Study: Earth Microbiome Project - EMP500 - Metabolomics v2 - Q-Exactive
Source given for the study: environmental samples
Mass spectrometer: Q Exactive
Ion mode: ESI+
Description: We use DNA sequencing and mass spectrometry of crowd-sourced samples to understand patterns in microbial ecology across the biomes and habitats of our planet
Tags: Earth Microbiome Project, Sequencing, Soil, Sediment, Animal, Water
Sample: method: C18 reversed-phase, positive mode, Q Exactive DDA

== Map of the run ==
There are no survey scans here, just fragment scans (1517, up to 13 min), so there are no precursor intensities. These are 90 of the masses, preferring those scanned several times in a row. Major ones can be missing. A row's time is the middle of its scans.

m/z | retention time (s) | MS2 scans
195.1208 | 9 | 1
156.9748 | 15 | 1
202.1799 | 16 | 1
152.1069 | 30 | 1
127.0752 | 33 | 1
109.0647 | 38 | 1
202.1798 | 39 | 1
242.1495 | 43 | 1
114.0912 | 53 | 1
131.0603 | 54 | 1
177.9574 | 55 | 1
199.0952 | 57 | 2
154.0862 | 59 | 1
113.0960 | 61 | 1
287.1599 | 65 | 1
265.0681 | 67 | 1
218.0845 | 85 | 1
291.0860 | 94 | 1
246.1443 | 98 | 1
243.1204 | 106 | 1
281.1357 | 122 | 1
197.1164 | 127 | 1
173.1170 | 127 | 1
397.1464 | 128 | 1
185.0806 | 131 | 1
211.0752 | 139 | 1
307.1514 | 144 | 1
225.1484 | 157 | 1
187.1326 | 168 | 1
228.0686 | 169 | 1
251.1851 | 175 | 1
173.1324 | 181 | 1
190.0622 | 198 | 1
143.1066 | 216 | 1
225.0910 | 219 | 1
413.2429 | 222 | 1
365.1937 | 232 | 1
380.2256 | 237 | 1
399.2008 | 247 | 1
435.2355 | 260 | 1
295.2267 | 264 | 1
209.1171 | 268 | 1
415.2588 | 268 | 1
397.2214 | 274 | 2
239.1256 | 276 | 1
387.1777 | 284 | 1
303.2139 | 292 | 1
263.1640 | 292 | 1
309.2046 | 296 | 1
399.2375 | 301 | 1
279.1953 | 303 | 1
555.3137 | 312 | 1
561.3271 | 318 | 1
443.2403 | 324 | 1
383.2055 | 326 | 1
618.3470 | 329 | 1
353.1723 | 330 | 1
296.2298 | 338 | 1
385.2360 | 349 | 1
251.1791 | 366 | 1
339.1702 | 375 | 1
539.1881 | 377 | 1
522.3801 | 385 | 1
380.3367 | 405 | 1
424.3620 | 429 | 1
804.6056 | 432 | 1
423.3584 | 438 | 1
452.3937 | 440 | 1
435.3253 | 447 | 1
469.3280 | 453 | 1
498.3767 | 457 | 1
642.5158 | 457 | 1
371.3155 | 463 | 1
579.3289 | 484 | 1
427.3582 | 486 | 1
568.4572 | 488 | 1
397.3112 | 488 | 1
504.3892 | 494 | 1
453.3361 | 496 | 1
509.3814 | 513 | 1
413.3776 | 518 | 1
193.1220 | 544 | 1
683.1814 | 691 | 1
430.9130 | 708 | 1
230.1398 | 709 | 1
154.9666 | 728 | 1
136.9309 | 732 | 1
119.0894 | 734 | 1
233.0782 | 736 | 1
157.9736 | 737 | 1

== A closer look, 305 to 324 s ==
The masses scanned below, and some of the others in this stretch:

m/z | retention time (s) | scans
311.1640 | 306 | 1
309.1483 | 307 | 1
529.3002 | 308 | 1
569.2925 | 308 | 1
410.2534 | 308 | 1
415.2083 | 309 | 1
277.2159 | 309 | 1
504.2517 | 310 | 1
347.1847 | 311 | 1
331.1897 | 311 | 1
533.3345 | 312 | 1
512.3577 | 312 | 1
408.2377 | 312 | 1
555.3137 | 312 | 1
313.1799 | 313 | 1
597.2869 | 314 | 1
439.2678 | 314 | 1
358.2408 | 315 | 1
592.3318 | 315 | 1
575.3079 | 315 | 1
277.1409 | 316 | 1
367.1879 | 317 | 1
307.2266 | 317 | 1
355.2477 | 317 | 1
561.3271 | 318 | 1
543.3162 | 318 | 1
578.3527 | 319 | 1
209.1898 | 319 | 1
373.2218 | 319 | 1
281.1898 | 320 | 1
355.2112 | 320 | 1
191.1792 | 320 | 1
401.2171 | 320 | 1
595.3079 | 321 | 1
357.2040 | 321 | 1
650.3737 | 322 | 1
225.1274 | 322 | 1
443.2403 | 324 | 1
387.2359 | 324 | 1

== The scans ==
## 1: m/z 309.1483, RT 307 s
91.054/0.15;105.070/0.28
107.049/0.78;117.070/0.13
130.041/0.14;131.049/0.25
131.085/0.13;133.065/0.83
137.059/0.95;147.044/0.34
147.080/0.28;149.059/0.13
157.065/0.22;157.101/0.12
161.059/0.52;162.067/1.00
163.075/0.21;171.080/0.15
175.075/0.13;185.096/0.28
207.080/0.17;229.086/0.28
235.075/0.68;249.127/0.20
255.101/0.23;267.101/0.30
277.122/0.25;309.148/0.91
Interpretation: Composition C20H21O3+; not identified further.
Peak assignments:
  m/z 91.054 C7H7+
  m/z 105.070 C8H9+
  m/z 107.049 C7H7O+
  m/z 117.070 C9H9+
  m/z 130.041 C9H6O+•
  m/z 131.049 C9H7O+
  m/z 131.085 C10H11+
  m/z 133.065 C9H9O+
  m/z 137.059 C8H9O2+
  m/z 147.044 C9H7O2+
  m/z 147.080 C10H11O+
  m/z 149.059 C9H9O2+
  m/z 157.065 C11H9O+
  m/z 157.101 C12H13+
  m/z 161.059 C10H9O2+
  m/z 162.067 C10H10O2+•
  m/z 163.075 C10H11O2+
  m/z 171.080 C12H11O+
  m/z 175.075 C11H11O2+
  m/z 185.096 C13H13O+
  m/z 207.080 C15H11O+
  m/z 229.086 C14H13O3+ (C6H8 lost)
  m/z 235.075 C16H11O2+ (C4H10O lost)
  m/z 249.127 C18H17O+ (C2H4O2 lost)
  m/z 255.101 C16H15O3+ (C4H6 lost)
  m/z 267.101 C17H15O3+ (C3H6 lost)
  m/z 277.122 C19H17O2+ (CH4O lost)
  m/z 309.148 C20H21O3+ (precursor)

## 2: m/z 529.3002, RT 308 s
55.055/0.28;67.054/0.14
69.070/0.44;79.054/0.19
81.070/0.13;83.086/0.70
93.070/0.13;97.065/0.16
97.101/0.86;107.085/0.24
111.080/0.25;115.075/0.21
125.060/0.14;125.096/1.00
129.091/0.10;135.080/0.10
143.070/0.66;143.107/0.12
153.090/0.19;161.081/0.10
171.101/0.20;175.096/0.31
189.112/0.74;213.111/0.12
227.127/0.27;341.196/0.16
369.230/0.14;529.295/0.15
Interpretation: Tentative composition C27H45O10+. Another ion of the same compound would help confirm this.
Peak assignments:
  m/z 55.055 C4H7+
  m/z 67.054 C5H7+
  m/z 69.070 C5H9+
  m/z 79.054 C6H7+
  m/z 81.070 C6H9+
  m/z 83.086 C6H11+
  m/z 93.070 C7H9+
  m/z 97.065 C6H9O+
  m/z 97.101 C7H13+
  m/z 107.085 C8H11+
  m/z 111.080 C7H11O+
  m/z 115.075 C6H11O2+
  m/z 125.060 C7H9O2+
  m/z 125.096 C8H13O+
  m/z 129.091 C7H13O2+
  m/z 135.080 C9H11O+
  m/z 143.070 C7H11O3+
  m/z 143.107 C8H15O2+
  m/z 153.090 C9H13O2+
  m/z 161.081 C7H13O4+
  m/z 171.101 C9H15O3+
  m/z 175.096 C8H15O4+
  m/z 189.112 C9H17O4+
  m/z 213.111 C11H17O4+
  m/z 227.127 C12H19O4+
  m/z 341.196 C18H29O6+
  m/z 529.295 C27H45O10+ (precursor)

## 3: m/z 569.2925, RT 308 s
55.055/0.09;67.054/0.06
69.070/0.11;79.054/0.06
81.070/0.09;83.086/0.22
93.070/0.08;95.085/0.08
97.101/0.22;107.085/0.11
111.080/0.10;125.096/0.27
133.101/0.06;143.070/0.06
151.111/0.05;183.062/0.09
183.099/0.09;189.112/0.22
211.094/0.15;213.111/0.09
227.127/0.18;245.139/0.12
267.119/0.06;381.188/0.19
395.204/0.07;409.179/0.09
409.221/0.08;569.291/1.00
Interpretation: Tentative composition C27H46NaO11+.
Peak assignments:
  m/z 55.055 C4H7+
  m/z 67.054 C5H7+
  m/z 69.070 C5H9+
  m/z 79.054 C6H7+
  m/z 81.070 C6H9+
  m/z 83.086 C6H11+
  m/z 93.070 C7H9+
  m/z 95.085 C7H11+
  m/z 97.101 C7H13+
  m/z 107.085 C8H11+
  m/z 111.080 C7H11O+
  m/z 125.096 C8H13O+
  m/z 133.101 C10H13+
  m/z 143.070 C7H11O3+
  m/z 151.111 C10H15O+
  m/z 183.062 C7H12NaO4+
  m/z 183.099 C8H16NaO3+
  m/z 189.112 C9H17O4+
  m/z 211.094 C9H16NaO4+
  m/z 213.111 C11H17O4+
  m/z 227.127 C12H19O4+
  m/z 267.119 C12H20NaO5+
  m/z 381.188 C18H30NaO7+
  m/z 395.204 C19H32NaO7+
  m/z 409.221 C22H33O7+
  m/z 569.291 C27H46NaO11+ (precursor)

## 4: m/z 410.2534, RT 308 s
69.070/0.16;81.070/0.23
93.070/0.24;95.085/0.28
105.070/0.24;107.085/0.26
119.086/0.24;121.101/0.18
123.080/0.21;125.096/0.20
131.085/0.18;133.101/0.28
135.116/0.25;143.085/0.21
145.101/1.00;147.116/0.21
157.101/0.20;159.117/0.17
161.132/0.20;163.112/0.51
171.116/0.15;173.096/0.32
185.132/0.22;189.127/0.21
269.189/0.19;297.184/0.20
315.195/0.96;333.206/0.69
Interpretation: Composition C22H36NO6+; not identified further.
Peak assignments:
  m/z 69.070 C5H9+
  m/z 81.070 C6H9+
  m/z 93.070 C7H9+
  m/z 95.085 C7H11+
  m/z 105.070 C8H9+
  m/z 107.085 C8H11+
  m/z 119.086 C9H11+
  m/z 121.101 C9H13+
  m/z 123.080 C8H11O+
  m/z 125.096 C8H13O+
  m/z 131.085 C10H11+
  m/z 133.101 C10H13+
  m/z 135.116 C10H15+
  m/z 143.085 C11H11+
  m/z 145.101 C11H13+
  m/z 147.116 C11H15+
  m/z 157.101 C12H13+
  m/z 159.117 C12H15+
  m/z 161.132 C12H17+
  m/z 163.112 C11H15O+
  m/z 171.116 C13H15+
  m/z 173.096 C12H13O+
  m/z 185.132 C14H17+
  m/z 189.127 C13H17O+
  m/z 297.184 C20H25O2+
  m/z 315.195 C20H27O3+
  m/z 333.206 C20H29O4+ (C2H7NO2 lost)

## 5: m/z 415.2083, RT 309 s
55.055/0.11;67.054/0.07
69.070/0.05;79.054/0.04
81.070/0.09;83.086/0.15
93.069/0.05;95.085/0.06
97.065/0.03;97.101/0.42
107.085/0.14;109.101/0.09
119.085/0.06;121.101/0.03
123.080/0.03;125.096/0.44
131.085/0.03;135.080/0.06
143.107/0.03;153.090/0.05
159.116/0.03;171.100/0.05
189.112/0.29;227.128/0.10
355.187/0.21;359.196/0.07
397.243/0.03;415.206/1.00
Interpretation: Precursor loses C2H4O2 to 355.187. Small ions: 143.107 C8H15O2+, 125.096 C8H13O+, 123.080 C8H11O+, 121.101 C9H13+, 119.085 C9H11+, 109.101 C8H13+, 107.085 C8H11+, 97.101 C7H13+, 97.065 C6H9O+, 93.069 C7H9+, 83.086 C6H11+, 81.070 C6H9+, 79.054 C6H7+, 69.070 C5H9+, 67.054 C5H7+.

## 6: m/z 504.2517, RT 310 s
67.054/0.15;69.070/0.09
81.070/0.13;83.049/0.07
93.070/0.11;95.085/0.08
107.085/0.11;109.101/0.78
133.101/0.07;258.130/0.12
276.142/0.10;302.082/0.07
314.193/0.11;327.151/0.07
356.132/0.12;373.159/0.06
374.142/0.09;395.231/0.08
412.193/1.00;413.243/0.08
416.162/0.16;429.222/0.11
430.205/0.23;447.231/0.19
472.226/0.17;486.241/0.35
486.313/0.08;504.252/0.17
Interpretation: Precursor loses H2O to 486.241, CH4O to 472.226. Small ions: 133.101 C10H13+, 109.101 C8H13+, 107.085 C8H11+, 95.085 C7H11+, 93.070 C7H9+, 83.049 C5H7O+, 81.070 C6H9+, 69.070 C5H9+, 67.054 C5H7+.

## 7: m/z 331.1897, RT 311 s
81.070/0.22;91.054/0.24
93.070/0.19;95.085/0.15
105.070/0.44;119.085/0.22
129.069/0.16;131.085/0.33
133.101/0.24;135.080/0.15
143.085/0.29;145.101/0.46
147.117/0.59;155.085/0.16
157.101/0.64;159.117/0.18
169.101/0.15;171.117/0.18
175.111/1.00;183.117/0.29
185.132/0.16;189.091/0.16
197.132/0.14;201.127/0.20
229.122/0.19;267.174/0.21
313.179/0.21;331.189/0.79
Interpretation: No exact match. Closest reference: 7-hydroxy-1,4a-dimethyl-9-oxo-7-propan-2-yl-2,3,4,4b,5,6,10,10a-octahydrophenanthrene-1-carboxylic acid, CC(C)C1(O)C=C2C(=O)CC3C(C)(C(=O)O)CCCC3(C)C2CC1 ([M+H-H2O]+ 317.2111), shifted by +13.9793 (+O -H2). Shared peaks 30, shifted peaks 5. That gives C20H27O4+. The formula is firmer than the structure.
Peak assignments:
  m/z 81.070 C6H9+
  m/z 91.054 C7H7+
  m/z 93.070 C7H9+
  m/z 105.070 C8H9+
  m/z 119.085 C9H11+
  m/z 129.069 C10H9+
  m/z 131.085 C10H11+
  m/z 133.101 C10H13+
  m/z 135.080 C9H11O+
  m/z 143.085 C11H11+
  m/z 145.101 C11H13+
  m/z 147.117 C11H15+
  m/z 155.085 C12H11+
  m/z 157.101 C12H13+
  m/z 159.117 C12H15+
  m/z 169.101 C13H13+
  m/z 171.117 C13H15+
  m/z 175.111 C12H15O+
  m/z 183.117 C14H15+
  m/z 185.132 C14H17+
  m/z 189.091 C12H13O2+
  m/z 197.132 C15H17+
  m/z 201.127 C14H17O+
  m/z 229.122 C15H17O2+
  m/z 267.174 C19H23O+ (CH2O2 + H2O lost)
  m/z 313.179 C20H25O3+ (H2O lost)
  m/z 331.189 C20H27O4+ (precursor)

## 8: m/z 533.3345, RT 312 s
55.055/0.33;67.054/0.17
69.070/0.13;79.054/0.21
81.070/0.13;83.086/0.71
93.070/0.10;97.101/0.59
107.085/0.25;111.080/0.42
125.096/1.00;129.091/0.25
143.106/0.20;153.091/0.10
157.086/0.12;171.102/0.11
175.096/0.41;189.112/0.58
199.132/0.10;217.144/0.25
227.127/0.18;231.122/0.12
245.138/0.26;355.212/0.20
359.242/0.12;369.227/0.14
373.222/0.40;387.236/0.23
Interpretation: Candidate ion formulas, none certain: C26H50N2O7P+, score 0.57. If right, neutral C26H49N2O7P, [M+H]+. Assuming C26H50N2O7P+: assigned product ions: 227.127 C12H19O4+, 217.144 C11H21O4+, 199.132 C11H19O3+, 189.112 C9H17O4+, 175.096 C8H15O4+, 171.102 C9H15O3+, 157.086 C8H13O3+, 153.091 C9H13O2+, 143.106 C8H15O2+, 129.091 C7H13O2+, 125.096 C8H13O+, 111.080 C7H11O+, 107.085 C8H11+, 97.101 C7H13+, 93.070 C7H9+, 83.086 C6H11+, 81.070 C6H9+, 79.054 C6H7+, 69.070 C5H9+, 67.054 C5H7+, 55.055 C4H7+.

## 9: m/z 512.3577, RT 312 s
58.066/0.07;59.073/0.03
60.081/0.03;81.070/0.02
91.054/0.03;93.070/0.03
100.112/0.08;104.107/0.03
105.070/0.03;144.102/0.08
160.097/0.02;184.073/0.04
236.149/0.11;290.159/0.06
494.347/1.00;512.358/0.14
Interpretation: C28H50NO7+; most likely C28H49NO7 as [M+H]+. No structure assigned.
Peak assignments:
  m/z 58.066 C3H8N+
  m/z 100.112 C6H14N+
  m/z 144.102 C7H14NO2+
  m/z 236.149 C10H22NO5+
  m/z 290.159 C13H24NO6+
  m/z 494.347 C28H48NO6+ (H2O lost)
  m/z 512.358 C28H50NO7+ (precursor)

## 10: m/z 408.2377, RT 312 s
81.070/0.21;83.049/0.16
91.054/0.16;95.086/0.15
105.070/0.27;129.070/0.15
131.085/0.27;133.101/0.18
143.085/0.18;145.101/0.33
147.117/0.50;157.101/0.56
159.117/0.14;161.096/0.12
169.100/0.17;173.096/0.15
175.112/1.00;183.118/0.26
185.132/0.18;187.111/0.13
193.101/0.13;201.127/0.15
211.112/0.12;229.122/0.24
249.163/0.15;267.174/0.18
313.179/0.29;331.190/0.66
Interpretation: C22H34NO6+; most likely C22H30O6 as [M+NH4]+. No structure assigned.
Peak assignments:
  m/z 81.070 C6H9+
  m/z 83.049 C5H7O+
  m/z 91.054 C7H7+
  m/z 95.086 C7H11+
  m/z 105.070 C8H9+
  m/z 129.070 C10H9+
  m/z 131.085 C10H11+
  m/z 133.101 C10H13+
  m/z 143.085 C11H11+
  m/z 145.101 C11H13+
  m/z 147.117 C11H15+
  m/z 157.101 C12H13+
  m/z 159.117 C12H15+
  m/z 161.096 C11H13O+
  m/z 169.100 C13H13+
  m/z 173.096 C12H13O+
  m/z 175.112 C12H15O+
  m/z 183.118 C14H15+
  m/z 185.132 C14H17+
  m/z 187.111 C13H15O+
  m/z 193.101 C15H13+
  m/z 201.127 C14H17O+
  m/z 211.112 C15H15O+
  m/z 229.122 C15H17O2+
  m/z 249.163 C19H21+
  m/z 267.174 C19H23O+
  m/z 313.179 C20H25O3+
  m/z 331.190 C20H27O4+ (C2H7NO2 lost)

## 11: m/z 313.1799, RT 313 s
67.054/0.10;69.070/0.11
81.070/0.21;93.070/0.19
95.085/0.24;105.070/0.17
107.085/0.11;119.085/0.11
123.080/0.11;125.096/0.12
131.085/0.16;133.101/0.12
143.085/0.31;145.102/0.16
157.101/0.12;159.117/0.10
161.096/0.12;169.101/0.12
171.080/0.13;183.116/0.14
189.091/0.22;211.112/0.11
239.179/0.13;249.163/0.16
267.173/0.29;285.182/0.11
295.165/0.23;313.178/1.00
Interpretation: Composition C20H25O3+; not identified further.
Peak assignments:
  m/z 67.054 C5H7+
  m/z 69.070 C5H9+
  m/z 81.070 C6H9+
  m/z 93.070 C7H9+
  m/z 95.085 C7H11+
  m/z 105.070 C8H9+
  m/z 107.085 C8H11+
  m/z 119.085 C9H11+
  m/z 123.080 C8H11O+
  m/z 125.096 C8H13O+
  m/z 131.085 C10H11+
  m/z 133.101 C10H13+
  m/z 143.085 C11H11+
  m/z 145.102 C11H13+
  m/z 157.101 C12H13+
  m/z 159.117 C12H15+
  m/z 161.096 C11H13O+
  m/z 169.101 C13H13+
  m/z 171.080 C12H11O+
  m/z 183.116 C14H15+
  m/z 189.091 C12H13O2+
  m/z 211.112 C15H15O+
  m/z 239.179 C18H23+ (C2H2O3 lost)
  m/z 249.163 C19H21+ (CH2O2 + H2O lost)
  m/z 267.173 C19H23O+ (CH2O2 lost)
  m/z 313.178 C20H25O3+ (precursor)

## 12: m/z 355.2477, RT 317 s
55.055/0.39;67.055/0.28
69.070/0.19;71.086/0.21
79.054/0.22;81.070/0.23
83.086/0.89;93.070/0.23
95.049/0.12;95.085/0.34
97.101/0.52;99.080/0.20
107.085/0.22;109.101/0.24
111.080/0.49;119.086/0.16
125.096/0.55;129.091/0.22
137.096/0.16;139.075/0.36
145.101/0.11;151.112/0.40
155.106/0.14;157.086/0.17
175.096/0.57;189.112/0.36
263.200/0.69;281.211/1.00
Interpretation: Composition C20H35O5+; not identified further. Another ion of the same compound would help confirm this.
Peak assignments:
  m/z 55.055 C4H7+
  m/z 67.055 C5H7+
  m/z 69.070 C5H9+
  m/z 71.086 C5H11+
  m/z 79.054 C6H7+
  m/z 81.070 C6H9+
  m/z 83.086 C6H11+
  m/z 93.070 C7H9+
  m/z 95.049 C6H7O+
  m/z 95.085 C7H11+
  m/z 97.101 C7H13+
  m/z 99.080 C6H11O+
  m/z 107.085 C8H11+
  m/z 109.101 C8H13+
  m/z 111.080 C7H11O+
  m/z 119.086 C9H11+
  m/z 125.096 C8H13O+
  m/z 129.091 C7H13O2+
  m/z 137.096 C9H13O+
  m/z 139.075 C8H11O2+
  m/z 145.101 C11H13+
  m/z 151.112 C10H15O+
  m/z 155.106 C9H15O2+
  m/z 157.086 C8H13O3+
  m/z 175.096 C8H15O4+
  m/z 189.112 C9H17O4+
  m/z 263.200 C17H27O2+ (C3H8O3 lost)
  m/z 281.211 C17H29O3+ (C3H6O2 lost)

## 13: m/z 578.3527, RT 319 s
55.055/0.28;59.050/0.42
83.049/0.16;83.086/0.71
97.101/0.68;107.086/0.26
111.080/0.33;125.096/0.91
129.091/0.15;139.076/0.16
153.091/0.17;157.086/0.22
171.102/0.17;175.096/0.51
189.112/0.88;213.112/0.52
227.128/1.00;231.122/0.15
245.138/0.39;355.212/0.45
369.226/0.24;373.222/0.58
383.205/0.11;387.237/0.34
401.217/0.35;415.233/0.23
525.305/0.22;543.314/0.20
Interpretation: Tentative composition C28H52NO11+.
Peak assignments:
  m/z 55.055 C4H7+
  m/z 59.050 C3H7O+
  m/z 83.049 C5H7O+
  m/z 83.086 C6H11+
  m/z 97.101 C7H13+
  m/z 107.086 C8H11+
  m/z 111.080 C7H11O+
  m/z 125.096 C8H13O+
  m/z 129.091 C7H13O2+
  m/z 139.076 C8H11O2+
  m/z 153.091 C9H13O2+
  m/z 157.086 C8H13O3+
  m/z 171.102 C9H15O3+
  m/z 175.096 C8H15O4+
  m/z 189.112 C9H17O4+
  m/z 213.112 C11H17O4+
  m/z 227.128 C12H19O4+
  m/z 231.122 C11H19O5+
  m/z 245.138 C12H21O5+
  m/z 355.212 C19H31O6+
  m/z 369.226 C20H33O6+
  m/z 373.222 C19H33O7+
  m/z 387.237 C20H35O7+
  m/z 401.217 C20H33O8+
  m/z 415.233 C21H35O8+
  m/z 525.305 C28H45O9+ (2 H2O + NH3 lost)

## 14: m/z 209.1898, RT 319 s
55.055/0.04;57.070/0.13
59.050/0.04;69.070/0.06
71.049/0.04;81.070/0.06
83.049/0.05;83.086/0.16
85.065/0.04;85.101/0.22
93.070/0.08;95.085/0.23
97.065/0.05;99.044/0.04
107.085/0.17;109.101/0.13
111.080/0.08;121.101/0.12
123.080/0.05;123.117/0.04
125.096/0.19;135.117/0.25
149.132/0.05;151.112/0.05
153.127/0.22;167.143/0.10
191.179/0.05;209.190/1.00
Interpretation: Composition C14H25O+; not identified further.
Peak assignments:
  m/z 55.055 C4H7+
  m/z 57.070 C4H9+
  m/z 59.050 C3H7O+
  m/z 69.070 C5H9+
  m/z 71.049 C4H7O+
  m/z 81.070 C6H9+
  m/z 83.049 C5H7O+
  m/z 83.086 C6H11+
  m/z 85.065 C5H9O+
  m/z 85.101 C6H13+
  m/z 93.070 C7H9+
  m/z 95.085 C7H11+
  m/z 97.065 C6H9O+
  m/z 107.085 C8H11+
  m/z 109.101 C8H13+
  m/z 111.080 C7H11O+ (C7H14 lost)
  m/z 121.101 C9H13+ (C5H12O lost)
  m/z 123.080 C8H11O+ (C6H14 lost)
  m/z 123.117 C9H15+ (C5H10O lost)
  m/z 125.096 C8H13O+ (C6H12 lost)
  m/z 135.117 C10H15+ (C4H10O lost)
  m/z 149.132 C11H17+ (C3H8O lost)
  m/z 151.112 C10H15O+ (C4H10 lost)
  m/z 153.127 C10H17O+ (C4H8 lost)
  m/z 167.143 C11H19O+ (C3H6 lost)
  m/z 191.179 C14H23+ (H2O lost)
  m/z 209.190 C14H25O+ (precursor)

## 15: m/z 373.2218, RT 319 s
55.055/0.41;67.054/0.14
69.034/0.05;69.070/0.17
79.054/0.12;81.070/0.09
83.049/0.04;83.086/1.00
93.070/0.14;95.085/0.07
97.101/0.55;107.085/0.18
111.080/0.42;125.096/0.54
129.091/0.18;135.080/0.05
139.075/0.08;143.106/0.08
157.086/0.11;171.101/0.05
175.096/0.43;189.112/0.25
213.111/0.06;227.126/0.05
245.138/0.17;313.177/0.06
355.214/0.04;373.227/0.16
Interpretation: Tentative composition C19H33O7+.
Peak assignments:
  m/z 55.055 C4H7+
  m/z 67.054 C5H7+
  m/z 69.034 C4H5O+
  m/z 69.070 C5H9+
  m/z 79.054 C6H7+
  m/z 81.070 C6H9+
  m/z 83.049 C5H7O+
  m/z 83.086 C6H11+
  m/z 93.070 C7H9+
  m/z 95.085 C7H11+
  m/z 97.101 C7H13+
  m/z 107.085 C8H11+
  m/z 111.080 C7H11O+
  m/z 125.096 C8H13O+
  m/z 129.091 C7H13O2+
  m/z 135.080 C9H11O+
  m/z 139.075 C8H11O2+
  m/z 143.106 C8H15O2+
  m/z 157.086 C8H13O3+
  m/z 171.101 C9H15O3+
  m/z 175.096 C8H15O4+
  m/z 189.112 C9H17O4+
  m/z 213.111 C11H17O4+
  m/z 245.138 C12H21O5+

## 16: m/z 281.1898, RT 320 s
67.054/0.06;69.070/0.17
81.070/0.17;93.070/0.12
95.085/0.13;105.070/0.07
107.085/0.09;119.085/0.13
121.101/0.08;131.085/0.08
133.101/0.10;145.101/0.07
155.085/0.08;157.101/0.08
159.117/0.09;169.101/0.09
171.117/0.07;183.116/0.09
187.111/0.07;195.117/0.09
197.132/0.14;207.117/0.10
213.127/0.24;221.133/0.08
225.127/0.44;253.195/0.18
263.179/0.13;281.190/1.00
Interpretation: Composition C20H25O+; not identified further.
Peak assignments:
  m/z 67.054 C5H7+
  m/z 69.070 C5H9+
  m/z 81.070 C6H9+
  m/z 93.070 C7H9+
  m/z 95.085 C7H11+
  m/z 105.070 C8H9+
  m/z 107.085 C8H11+
  m/z 119.085 C9H11+
  m/z 121.101 C9H13+
  m/z 131.085 C10H11+
  m/z 133.101 C10H13+
  m/z 145.101 C11H13+
  m/z 155.085 C12H11+
  m/z 157.101 C12H13+
  m/z 159.117 C12H15+
  m/z 169.101 C13H13+
  m/z 171.117 C13H15+
  m/z 183.116 C14H15+ (C6H10O lost)
  m/z 187.111 C13H15O+ (C7H10 lost)
  m/z 195.117 C15H15+ (C5H10O lost)
  m/z 197.132 C15H17+ (C5H8O lost)
  m/z 207.117 C16H15+ (C4H10O lost)
  m/z 213.127 C15H17O+ (C5H8 lost)
  m/z 221.133 C17H17+ (C3H8O lost)
  m/z 225.127 C16H17O+ (C4H8 lost)
  m/z 253.195 C19H25+ (CO lost)
  m/z 263.179 C20H23+ (H2O lost)
  m/z 281.190 C20H25O+ (precursor)

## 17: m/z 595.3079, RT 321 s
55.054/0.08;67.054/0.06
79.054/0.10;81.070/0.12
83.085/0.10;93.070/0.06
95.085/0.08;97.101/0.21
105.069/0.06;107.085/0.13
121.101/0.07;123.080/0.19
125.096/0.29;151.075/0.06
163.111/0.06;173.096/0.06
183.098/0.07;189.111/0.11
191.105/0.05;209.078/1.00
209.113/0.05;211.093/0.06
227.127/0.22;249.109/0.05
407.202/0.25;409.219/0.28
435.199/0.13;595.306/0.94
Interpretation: Small ions: 163.111 C11H15O+, 125.096 C8H13O+, 123.080 C8H11O+, 107.085 C8H11+, 105.069 C8H9+, 97.101 C7H13+, 95.085 C7H11+, 93.070 C7H9+, 83.085 C6H11+, 81.070 C6H9+, 79.054 C6H7+, 67.054 C5H7+, 55.054 C4H7+.

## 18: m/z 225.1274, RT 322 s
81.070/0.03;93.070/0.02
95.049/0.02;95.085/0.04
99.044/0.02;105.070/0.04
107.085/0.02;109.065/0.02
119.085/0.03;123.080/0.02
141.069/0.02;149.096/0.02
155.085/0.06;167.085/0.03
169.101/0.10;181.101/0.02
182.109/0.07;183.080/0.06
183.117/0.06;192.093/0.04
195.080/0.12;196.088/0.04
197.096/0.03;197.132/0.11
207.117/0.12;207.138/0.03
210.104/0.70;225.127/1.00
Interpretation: Composition C16H17O+; not identified further.
Peak assignments:
  m/z 81.070 C6H9+
  m/z 95.085 C7H11+
  m/z 105.070 C8H9+
  m/z 119.085 C9H11+
  m/z 155.085 C12H11+ (C4H6O lost)
  m/z 167.085 C13H11+ (C3H6O lost)
  m/z 169.101 C13H13+ (C3H4O lost)
  m/z 183.080 C13H11O+ (C3H6 lost)
  m/z 183.117 C14H15+ (C2H2O lost)
  m/z 195.080 C14H11O+ (C2H6 lost)
  m/z 197.096 C14H13O+ (C2H4 lost)
  m/z 197.132 C15H17+ (CO lost)
  m/z 207.117 C16H15+ (H2O lost)
  m/z 210.104 C15H14O+•
  m/z 225.127 C16H17O+ (precursor)

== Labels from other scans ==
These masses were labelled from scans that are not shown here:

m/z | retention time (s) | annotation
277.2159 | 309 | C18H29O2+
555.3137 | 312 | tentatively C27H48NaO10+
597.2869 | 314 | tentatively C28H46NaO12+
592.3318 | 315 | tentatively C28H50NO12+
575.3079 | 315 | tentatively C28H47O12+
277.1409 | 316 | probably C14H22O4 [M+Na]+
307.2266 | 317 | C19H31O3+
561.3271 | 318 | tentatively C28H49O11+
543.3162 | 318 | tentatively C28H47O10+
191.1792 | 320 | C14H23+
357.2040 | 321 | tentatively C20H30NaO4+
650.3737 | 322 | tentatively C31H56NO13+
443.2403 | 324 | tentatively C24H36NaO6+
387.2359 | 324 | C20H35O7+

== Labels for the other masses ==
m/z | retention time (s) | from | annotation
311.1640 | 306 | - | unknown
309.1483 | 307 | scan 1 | C20H21O3+
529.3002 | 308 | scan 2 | tentatively C27H45O10+
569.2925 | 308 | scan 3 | tentatively C27H46NaO11+
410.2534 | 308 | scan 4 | C22H36NO6+
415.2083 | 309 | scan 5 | unknown
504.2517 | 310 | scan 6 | unknown
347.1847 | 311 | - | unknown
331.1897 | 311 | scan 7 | C20H27O4+
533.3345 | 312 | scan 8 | unknown
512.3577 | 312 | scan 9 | probably C28H49NO7 [M+H]+
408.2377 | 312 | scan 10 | probably C22H30O6 [M+NH4]+
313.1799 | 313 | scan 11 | C20H25O3+
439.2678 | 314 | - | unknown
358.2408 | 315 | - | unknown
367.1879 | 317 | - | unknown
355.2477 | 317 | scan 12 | probably C20H35O5+
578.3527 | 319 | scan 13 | tentatively C28H52NO11+
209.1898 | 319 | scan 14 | C14H25O+
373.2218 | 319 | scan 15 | tentatively C19H33O7+
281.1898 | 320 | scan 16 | C20H25O+
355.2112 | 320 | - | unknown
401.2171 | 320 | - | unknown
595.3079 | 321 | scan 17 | unknown
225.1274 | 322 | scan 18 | C16H17O+